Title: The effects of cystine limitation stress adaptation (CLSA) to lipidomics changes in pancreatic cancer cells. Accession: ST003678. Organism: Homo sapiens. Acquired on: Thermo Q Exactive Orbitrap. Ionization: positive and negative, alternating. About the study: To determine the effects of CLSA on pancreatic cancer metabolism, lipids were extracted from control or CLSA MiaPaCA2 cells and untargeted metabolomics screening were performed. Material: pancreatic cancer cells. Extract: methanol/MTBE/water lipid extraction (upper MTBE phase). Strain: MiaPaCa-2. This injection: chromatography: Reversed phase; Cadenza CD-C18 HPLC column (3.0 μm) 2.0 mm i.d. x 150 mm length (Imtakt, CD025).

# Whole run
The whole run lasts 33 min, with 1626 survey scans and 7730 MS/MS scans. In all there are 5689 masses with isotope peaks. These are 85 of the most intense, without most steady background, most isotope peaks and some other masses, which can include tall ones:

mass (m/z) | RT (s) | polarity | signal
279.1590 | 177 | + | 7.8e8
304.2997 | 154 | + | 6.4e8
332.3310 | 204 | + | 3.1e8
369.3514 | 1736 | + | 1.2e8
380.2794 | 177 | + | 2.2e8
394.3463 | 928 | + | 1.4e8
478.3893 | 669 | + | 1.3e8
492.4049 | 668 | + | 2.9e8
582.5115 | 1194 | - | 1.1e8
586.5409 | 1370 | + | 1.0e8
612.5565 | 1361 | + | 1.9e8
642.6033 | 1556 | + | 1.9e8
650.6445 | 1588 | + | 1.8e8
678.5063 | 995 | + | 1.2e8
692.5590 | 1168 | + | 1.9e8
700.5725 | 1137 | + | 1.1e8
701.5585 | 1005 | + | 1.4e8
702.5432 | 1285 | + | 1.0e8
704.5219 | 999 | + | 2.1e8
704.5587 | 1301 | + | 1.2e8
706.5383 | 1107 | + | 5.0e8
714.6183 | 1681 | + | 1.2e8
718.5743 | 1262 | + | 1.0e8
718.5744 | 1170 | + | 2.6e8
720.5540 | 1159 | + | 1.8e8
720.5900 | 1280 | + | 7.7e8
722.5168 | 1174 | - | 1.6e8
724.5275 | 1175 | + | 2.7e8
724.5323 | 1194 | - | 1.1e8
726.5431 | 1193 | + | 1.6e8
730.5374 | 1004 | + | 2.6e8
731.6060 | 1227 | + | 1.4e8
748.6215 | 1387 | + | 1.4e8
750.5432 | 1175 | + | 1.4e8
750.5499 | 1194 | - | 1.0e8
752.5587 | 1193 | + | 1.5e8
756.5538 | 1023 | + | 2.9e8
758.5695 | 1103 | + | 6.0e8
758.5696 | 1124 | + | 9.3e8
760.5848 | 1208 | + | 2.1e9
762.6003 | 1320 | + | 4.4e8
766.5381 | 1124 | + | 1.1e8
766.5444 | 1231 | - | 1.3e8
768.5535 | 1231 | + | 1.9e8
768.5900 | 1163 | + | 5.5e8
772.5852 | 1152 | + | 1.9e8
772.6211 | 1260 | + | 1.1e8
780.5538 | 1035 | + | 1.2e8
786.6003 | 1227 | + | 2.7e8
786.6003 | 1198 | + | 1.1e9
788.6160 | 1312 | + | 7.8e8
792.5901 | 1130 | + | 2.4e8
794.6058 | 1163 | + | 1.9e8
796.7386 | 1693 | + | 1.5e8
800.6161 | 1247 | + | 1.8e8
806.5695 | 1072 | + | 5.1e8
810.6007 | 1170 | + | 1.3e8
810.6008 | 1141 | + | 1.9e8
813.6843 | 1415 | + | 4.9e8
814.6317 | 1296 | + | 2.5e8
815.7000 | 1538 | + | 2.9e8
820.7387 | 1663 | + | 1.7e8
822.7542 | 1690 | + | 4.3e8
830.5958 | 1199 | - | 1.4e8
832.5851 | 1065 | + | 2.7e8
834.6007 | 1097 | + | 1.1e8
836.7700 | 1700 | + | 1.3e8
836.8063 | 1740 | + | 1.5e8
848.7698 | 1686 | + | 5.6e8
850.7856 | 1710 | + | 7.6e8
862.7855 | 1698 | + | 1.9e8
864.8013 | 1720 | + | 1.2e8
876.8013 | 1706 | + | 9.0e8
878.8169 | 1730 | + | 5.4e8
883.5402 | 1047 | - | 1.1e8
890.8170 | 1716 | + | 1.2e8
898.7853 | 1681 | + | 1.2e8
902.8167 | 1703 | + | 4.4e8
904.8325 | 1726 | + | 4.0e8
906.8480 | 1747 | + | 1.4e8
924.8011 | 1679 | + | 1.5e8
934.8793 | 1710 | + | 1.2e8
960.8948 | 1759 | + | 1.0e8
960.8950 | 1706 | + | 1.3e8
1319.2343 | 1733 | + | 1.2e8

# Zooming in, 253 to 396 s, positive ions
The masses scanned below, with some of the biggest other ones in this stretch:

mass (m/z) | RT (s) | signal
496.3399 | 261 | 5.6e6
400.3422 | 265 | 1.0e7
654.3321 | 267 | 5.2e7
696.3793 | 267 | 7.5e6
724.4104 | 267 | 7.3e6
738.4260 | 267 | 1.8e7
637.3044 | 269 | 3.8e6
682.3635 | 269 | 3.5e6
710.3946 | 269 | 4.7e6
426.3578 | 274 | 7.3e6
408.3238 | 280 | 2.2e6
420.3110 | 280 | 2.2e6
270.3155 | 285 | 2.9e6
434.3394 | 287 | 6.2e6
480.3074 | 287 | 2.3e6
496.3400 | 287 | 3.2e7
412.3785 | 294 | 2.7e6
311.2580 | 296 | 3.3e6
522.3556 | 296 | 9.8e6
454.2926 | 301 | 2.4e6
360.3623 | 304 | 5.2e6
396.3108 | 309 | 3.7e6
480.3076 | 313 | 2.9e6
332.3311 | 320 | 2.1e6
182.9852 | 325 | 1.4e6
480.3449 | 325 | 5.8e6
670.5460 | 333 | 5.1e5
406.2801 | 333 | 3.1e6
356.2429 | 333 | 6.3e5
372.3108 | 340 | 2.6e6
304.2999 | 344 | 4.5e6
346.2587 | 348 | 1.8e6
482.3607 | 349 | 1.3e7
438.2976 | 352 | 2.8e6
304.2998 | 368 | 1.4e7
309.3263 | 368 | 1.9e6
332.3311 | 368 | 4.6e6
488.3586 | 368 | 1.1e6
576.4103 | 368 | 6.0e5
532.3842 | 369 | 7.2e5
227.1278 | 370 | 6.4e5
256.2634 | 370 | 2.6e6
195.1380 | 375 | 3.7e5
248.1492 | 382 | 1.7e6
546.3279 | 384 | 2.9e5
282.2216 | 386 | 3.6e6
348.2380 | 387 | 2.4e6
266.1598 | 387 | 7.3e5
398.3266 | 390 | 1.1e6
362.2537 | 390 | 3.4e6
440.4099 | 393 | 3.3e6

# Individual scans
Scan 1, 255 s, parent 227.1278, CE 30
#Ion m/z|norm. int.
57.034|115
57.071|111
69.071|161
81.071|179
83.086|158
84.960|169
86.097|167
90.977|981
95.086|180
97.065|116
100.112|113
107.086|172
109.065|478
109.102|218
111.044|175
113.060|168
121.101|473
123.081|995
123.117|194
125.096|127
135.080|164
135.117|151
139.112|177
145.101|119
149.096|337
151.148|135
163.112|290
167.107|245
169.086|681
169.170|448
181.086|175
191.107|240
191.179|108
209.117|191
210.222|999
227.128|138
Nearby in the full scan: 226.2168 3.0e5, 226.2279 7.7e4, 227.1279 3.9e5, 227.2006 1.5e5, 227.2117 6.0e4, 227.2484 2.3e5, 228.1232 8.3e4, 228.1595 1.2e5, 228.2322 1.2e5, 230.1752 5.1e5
By mass alone: 163.112 C11H15O+, 151.148 C11H19+, 149.096 C10H13O+, 139.112 C9H15O+, 135.117 C10H15+, 135.080 C9H11O+, 125.096 C8H13O+, 123.117 C9H15+, 123.081 C8H11O+, 121.101 C9H13+, 113.060 C6H9O2+, 111.044 C6H7O2+, 109.102 C8H13+, 109.065 C7H9O+, 107.086 C8H11+, 97.065 C6H9O+, 95.086 C7H11+, 86.097 C5H12N+, 83.086 C6H11+, 81.071 C6H9+, 69.071 C5H9+, 57.034 C3H5O+. Possible markers: 86.097 (leucine or isoleucine immonium). The spectrum may be mixed.

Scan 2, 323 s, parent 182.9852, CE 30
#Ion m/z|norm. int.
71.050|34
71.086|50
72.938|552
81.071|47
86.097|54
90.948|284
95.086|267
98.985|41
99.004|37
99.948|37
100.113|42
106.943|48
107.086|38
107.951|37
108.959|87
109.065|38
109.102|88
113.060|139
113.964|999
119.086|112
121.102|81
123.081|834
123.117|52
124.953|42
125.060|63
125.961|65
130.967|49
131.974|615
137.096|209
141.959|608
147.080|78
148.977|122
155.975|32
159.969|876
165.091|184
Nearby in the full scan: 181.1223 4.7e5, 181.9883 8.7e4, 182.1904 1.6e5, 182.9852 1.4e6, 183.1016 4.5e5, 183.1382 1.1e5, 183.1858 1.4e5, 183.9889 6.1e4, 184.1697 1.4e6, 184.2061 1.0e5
Likely inorganic or metal-containing ion. (p = 0.80)

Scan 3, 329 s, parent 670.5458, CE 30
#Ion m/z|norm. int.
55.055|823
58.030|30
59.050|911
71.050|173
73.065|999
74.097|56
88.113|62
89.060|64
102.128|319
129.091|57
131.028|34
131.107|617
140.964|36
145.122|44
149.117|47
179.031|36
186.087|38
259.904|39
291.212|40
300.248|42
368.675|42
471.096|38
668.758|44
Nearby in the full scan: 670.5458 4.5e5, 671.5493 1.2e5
Best ion formula, uncertain: C35H76NO10+. (p = 0.78).
Assigned peaks:
- 55.055 C4H7+
- 59.050 C3H7O+
- 71.050 C4H7O+
- 73.065 C4H9O+
- 129.091 C7H13O2+
- 131.107 C7H15O2+
- 145.122 C8H17O2+
- 149.117 C7H17O3+
- 291.212 C22H27+

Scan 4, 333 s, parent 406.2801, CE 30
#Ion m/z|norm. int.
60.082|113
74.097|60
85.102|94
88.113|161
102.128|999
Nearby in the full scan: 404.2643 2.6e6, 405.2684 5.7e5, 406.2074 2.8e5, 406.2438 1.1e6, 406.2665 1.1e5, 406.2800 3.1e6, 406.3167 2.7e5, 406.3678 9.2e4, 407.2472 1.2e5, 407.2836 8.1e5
By mass alone: 102.128 C6H16N+, 88.113 C5H14N+, 85.102 C6H13+, 74.097 C4H12N+. Formula candidates: C20H40NO7+ 0.89.

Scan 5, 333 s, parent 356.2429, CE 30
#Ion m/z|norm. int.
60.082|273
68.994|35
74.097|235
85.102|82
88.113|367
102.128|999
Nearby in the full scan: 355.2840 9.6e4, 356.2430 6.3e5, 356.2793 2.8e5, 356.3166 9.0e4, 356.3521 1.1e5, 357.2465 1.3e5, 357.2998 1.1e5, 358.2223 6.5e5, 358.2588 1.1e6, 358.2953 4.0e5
Best ion formula, uncertain: C19H34NO5+. (p = 0.87).
Chance of each structure for C19H30O5 [M+NH4]+:
- Dodecyl gallate, CCCCCCCCCCCCOC(=O)c1cc(O)c(O)c(O)c1: 18%
- something else: 82%
Assigned peaks:
- 60.082 C3H10N+
- 74.097 C4H12N+
- 85.102 C6H13+
- 88.113 C5H14N+
- 102.128 C6H16N+

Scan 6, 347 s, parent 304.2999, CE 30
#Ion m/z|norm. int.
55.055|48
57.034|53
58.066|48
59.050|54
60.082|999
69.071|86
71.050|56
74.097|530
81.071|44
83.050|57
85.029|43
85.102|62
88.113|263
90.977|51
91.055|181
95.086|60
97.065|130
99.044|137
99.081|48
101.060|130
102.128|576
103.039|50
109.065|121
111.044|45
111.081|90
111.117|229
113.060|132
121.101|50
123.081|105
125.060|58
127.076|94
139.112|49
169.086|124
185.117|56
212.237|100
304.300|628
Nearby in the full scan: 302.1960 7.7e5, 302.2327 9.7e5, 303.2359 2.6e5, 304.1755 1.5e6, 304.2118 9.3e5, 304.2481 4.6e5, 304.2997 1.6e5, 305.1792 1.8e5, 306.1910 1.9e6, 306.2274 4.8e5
Likely Benzododecinium, CCCCCCCCCCCC[N+](C)(C)Cc1ccccc1 or a close isomer (C21H38N, [M]+). (p = 0.82) The spectrum may be mixed.
Chance of each structure for C21H38N [M]+:
- Benzododecinium, CCCCCCCCCCCC[N+](C)(C)Cc1ccccc1: 35%
- something else: 65%
Assigned peaks:
- 55.055 C4H7+
- 58.066 C3H8N+
- 60.082 C3H10N+
- 69.071 C5H9+
- 74.097 C4H12N+
- 81.071 C6H9+
- 85.102 C6H13+
- 88.113 C5H14N+
- 91.055 C7H7+
- 95.086 C7H11+
- 102.128 C6H16N+
- 111.117 C8H15+
- 121.101 C9H13+
- 212.237 C14H30N+
- 304.300 precursor

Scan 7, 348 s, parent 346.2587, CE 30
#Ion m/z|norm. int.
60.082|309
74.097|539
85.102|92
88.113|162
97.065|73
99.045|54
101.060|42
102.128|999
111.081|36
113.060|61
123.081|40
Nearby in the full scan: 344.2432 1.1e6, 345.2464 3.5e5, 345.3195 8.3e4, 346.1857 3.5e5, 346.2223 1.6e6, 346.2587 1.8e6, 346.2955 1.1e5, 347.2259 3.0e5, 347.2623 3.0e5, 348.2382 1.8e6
Best ion formula, uncertain: C18H36NO5+. (p = 0.80) The spectrum may be mixed.
Assigned peaks:
- 60.082 C3H10N+
- 74.097 C4H12N+
- 85.102 C6H13+
- 88.113 C5H14N+
- 97.065 C6H9O+
- 99.045 C5H7O2+
- 101.060 C5H9O2+
- 102.128 C6H16N+
- 113.060 C6H9O2+
- 123.081 C8H11O+

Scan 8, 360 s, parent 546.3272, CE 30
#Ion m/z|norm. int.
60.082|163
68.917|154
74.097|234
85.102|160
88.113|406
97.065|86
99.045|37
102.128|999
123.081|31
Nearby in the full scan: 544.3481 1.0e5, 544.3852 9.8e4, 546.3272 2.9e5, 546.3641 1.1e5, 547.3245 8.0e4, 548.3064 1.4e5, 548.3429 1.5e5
Formula candidates: C27H48NO10+ 0.76. If C27H48NO10+: assigned ions: 97.065 C6H9O+, 85.102 C6H13+.

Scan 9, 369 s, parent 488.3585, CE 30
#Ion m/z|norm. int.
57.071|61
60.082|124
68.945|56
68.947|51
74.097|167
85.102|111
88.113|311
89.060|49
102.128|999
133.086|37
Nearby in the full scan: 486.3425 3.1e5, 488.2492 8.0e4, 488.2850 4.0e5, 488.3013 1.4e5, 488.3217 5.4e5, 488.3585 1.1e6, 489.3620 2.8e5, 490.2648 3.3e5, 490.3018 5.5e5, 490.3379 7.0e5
Best ion formula, uncertain: C26H50NO7+. This spectrum alone may not be enough to confirm it. (p = 0.81) The spectrum may be mixed.
Assigned peaks:
- 57.071 C4H9+
- 85.102 C6H13+

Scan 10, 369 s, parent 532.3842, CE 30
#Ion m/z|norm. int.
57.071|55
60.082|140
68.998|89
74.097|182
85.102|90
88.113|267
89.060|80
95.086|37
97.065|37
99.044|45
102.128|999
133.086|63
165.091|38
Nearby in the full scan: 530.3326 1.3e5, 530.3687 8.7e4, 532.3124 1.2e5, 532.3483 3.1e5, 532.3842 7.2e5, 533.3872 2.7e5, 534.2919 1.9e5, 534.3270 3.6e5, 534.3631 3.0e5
Formula candidates: C28H54NO8+ 0.81. If C28H54NO8+: peaks explained: 99.044 C5H7O2+, 85.102 C6H13+, 68.998 C3HO2+, 57.071 C4H9+.

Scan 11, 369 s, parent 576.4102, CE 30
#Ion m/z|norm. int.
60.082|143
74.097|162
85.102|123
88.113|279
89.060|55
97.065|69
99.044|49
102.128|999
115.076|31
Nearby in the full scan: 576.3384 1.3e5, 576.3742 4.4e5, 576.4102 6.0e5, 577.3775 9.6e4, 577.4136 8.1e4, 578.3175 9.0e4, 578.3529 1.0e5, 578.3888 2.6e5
Best ion formula, uncertain: C30H58NO9+. This spectrum alone may not be enough to confirm it. (p = 0.66).
Assigned peaks:
- 85.102 C6H13+
- 89.060 C4H9O2+
- 97.065 C6H9O+
- 99.044 C5H7O2+

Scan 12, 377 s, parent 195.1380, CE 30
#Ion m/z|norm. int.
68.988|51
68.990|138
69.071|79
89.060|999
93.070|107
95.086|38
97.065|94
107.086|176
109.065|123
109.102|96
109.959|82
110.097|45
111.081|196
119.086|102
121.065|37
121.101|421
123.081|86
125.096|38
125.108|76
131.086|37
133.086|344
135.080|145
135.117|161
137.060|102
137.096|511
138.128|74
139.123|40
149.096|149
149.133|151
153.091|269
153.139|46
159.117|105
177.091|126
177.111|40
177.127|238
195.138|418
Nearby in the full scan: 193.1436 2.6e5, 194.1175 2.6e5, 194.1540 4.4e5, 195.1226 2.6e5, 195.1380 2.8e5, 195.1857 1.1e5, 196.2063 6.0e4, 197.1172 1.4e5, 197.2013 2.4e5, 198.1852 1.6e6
Ion formula C12H19O2+; adduct and structure open. (p = 1.00).
Assigned peaks:
- 69.071 C5H9+
- 93.070 C7H9+
- 97.065 C6H9O+
- 107.086 C8H11+
- 109.065 C7H9O+
- 109.102 C8H13+
- 111.081 C7H11O+
- 119.086 C9H11+
- 121.101 C9H13+
- 123.081 C8H11O+
- 135.080 C9H11O+
- 135.117 C10H15+
- 137.060 C8H9O2+
- 137.096 C9H13O+
- 149.096 C10H13O+
- 149.133 C11H17+
- 153.091 C9H13O2+
- 159.117 C12H15+
- 177.127 C12H17O+
- 195.138 precursor

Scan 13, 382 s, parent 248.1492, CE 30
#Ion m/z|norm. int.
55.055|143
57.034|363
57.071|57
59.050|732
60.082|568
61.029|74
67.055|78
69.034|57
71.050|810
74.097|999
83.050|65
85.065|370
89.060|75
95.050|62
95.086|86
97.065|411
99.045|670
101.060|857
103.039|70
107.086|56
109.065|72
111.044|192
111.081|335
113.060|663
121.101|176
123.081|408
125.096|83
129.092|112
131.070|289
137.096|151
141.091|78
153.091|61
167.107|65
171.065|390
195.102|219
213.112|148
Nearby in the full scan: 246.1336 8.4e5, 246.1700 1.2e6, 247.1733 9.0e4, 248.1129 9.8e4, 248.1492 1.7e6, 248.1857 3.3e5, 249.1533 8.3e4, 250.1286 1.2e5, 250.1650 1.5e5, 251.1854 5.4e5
Best ion formula, uncertain: C11H22NO5+. (p = 0.87).
Assigned peaks:
- 55.055 C4H7+
- 57.034 C3H5O+
- 57.071 C4H9+
- 59.050 C3H7O+
- 61.029 C2H5O2+
- 67.055 C5H7+
- 69.034 C4H5O+
- 71.050 C4H7O+
- 83.050 C5H7O+
- 85.065 C5H9O+
- 89.060 C4H9O2+
- 95.050 C6H7O+
- 95.086 C7H11+
- 97.065 C6H9O+
- 99.045 C5H7O2+
- 101.060 C5H9O2+
- 103.039 C4H7O3+
- 107.086 C8H11+
- 109.065 C7H9O+
- 111.044 C6H7O2+
- 111.081 C7H11O+
- 113.060 C6H9O2+
- 121.101 C9H13+
- 123.081 C8H11O+
- 125.096 C8H13O+
- 129.092 C7H13O2+
- 131.070 C6H11O3+
- 137.096 C9H13O+
- 141.091 C8H13O2+
- 153.091 C9H13O2+
- 167.107 C10H15O2+
- 171.065 C8H11O4+
- 195.102 C11H15O3+
- 213.112 C11H17O4+

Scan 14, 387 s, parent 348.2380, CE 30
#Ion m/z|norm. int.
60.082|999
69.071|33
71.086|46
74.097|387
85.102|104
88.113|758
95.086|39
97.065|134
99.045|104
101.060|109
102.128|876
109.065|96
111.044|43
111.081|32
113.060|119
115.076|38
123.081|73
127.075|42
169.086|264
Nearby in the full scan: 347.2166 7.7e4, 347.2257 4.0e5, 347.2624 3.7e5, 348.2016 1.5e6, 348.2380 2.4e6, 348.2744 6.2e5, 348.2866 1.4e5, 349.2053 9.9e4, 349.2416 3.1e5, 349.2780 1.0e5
Best ion formula, uncertain: C17H34NO6+. (p = 0.85).
Assigned peaks:
- 71.086 C5H11+
- 85.102 C6H13+
- 97.065 C6H9O+
- 99.045 C5H7O2+
- 101.060 C5H9O2+
- 109.065 C7H9O+
- 111.044 C6H7O2+
- 113.060 C6H9O2+
- 123.081 C8H11O+
- 127.075 C7H11O2+
- 169.086 C9H13O3+

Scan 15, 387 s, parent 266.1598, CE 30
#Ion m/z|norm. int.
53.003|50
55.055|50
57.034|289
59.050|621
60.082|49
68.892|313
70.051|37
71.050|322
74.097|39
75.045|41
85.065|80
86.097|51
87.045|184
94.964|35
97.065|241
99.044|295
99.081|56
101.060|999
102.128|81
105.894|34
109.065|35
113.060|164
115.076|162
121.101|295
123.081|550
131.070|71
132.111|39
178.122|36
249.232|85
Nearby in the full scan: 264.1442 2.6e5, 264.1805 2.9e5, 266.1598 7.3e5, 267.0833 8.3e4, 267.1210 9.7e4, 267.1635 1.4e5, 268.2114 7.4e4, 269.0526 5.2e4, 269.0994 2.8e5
Likely formula C11H20O6 ([M+NH4]+, ion C11H24NO6+). (p = 0.85).
Assigned peaks:
- 53.003 C3HO+
- 55.055 C4H7+
- 57.034 C3H5O+
- 59.050 C3H7O+
- 71.050 C4H7O+
- 75.045 C3H7O2+
- 85.065 C5H9O+
- 87.045 C4H7O2+
- 97.065 C6H9O+
- 99.044 C5H7O2+
- 99.081 C6H11O+
- 101.060 C5H9O2+
- 113.060 C6H9O2+
- 115.076 C6H11O2+
- 121.101 C9H13+
- 123.081 C8H11O+
- 131.070 C6H11O3+

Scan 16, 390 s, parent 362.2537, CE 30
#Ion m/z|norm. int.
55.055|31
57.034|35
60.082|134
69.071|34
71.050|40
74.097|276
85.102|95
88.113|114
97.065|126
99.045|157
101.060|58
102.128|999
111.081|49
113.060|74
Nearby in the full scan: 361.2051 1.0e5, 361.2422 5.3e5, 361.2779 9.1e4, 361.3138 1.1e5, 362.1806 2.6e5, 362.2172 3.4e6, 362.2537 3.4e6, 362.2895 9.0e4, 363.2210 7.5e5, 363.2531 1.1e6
Ion formula C18H36NO6+; adduct and structure open. (p = 0.92).
Assigned peaks:
- 71.050 C4H7O+
- 85.102 C6H13+
- 97.065 C6H9O+
- 99.045 C5H7O2+
- 101.060 C5H9O2+
- 111.081 C7H11O+
- 113.060 C6H9O2+

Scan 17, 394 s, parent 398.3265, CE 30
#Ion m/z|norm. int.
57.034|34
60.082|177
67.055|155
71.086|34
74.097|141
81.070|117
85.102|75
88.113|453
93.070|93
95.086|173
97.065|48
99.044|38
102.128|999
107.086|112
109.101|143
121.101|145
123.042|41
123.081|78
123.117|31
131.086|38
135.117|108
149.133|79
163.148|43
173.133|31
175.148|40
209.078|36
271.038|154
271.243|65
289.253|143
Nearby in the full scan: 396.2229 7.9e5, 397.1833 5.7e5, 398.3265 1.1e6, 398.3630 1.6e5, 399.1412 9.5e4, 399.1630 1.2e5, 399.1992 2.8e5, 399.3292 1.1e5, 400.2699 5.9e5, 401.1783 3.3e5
Ion formula C23H44NO4+; adduct and structure open. (p = 1.00).
Assigned peaks:
- 67.055 C5H7+
- 81.070 C6H9+
- 85.102 C6H13+
- 93.070 C7H9+
- 95.086 C7H11+
- 97.065 C6H9O+
- 107.086 C8H11+
- 109.101 C8H13+
- 121.101 C9H13+
- 123.081 C8H11O+
- 135.117 C10H15+
- 149.133 C11H17+
- 163.148 C12H19+
- 271.243 C20H31+
- 289.253 C20H33O+

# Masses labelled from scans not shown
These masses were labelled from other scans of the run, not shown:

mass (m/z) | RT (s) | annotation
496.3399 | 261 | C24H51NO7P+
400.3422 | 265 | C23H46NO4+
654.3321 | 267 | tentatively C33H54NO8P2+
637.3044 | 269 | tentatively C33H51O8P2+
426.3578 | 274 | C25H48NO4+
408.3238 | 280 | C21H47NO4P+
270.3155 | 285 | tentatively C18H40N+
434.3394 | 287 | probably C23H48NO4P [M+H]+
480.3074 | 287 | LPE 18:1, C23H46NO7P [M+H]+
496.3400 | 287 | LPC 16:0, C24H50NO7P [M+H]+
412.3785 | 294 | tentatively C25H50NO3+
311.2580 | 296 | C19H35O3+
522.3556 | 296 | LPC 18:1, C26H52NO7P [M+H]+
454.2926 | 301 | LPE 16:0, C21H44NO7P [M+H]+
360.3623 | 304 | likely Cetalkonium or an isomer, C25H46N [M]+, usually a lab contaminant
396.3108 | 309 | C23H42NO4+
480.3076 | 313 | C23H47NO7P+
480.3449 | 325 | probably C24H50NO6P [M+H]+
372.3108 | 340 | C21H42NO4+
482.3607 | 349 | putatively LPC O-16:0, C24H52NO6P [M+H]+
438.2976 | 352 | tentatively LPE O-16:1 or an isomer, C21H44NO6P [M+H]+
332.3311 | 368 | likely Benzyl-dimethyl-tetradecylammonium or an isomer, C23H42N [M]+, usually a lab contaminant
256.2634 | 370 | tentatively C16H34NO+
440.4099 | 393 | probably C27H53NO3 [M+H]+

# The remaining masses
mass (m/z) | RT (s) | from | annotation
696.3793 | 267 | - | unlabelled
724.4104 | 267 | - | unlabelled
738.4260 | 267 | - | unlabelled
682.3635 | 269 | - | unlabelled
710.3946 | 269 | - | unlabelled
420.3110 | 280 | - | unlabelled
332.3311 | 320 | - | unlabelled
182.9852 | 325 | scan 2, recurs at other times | probably an inorganic or metal-containing ion (perhaps background, or a peak's tail)
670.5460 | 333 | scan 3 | tentatively C35H76NO10+
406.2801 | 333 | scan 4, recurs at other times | unlabelled (perhaps background, or a peak's tail)
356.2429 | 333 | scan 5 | tentatively C19H34NO5+
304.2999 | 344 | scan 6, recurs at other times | likely Benzododecinium or an isomer, C21H38N [M]+ (the spectrum may be mixed), usually a lab contaminant (perhaps background, or a peak's tail)
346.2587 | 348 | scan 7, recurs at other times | tentatively C18H36NO5+ (the spectrum may be mixed) (perhaps background, or a peak's tail)
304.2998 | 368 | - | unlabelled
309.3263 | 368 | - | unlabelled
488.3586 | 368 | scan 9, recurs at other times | tentatively C26H50NO7+ (the spectrum may be mixed) (perhaps background, or a peak's tail)
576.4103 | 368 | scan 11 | tentatively C30H58NO9+
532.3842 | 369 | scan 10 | unlabelled
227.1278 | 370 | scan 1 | unlabelled
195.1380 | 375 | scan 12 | C12H19O2+
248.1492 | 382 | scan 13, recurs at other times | tentatively C11H22NO5+ (perhaps background, or a peak's tail)
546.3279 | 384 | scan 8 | unlabelled
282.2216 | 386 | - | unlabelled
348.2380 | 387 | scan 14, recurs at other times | tentatively C17H34NO6+ (perhaps background, or a peak's tail)
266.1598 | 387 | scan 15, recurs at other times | probably C11H20O6 [M+NH4]+ (perhaps background, or a peak's tail)
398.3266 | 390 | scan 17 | C23H44NO4+
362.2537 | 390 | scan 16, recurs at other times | C18H36NO6+ (perhaps background, or a peak's tail)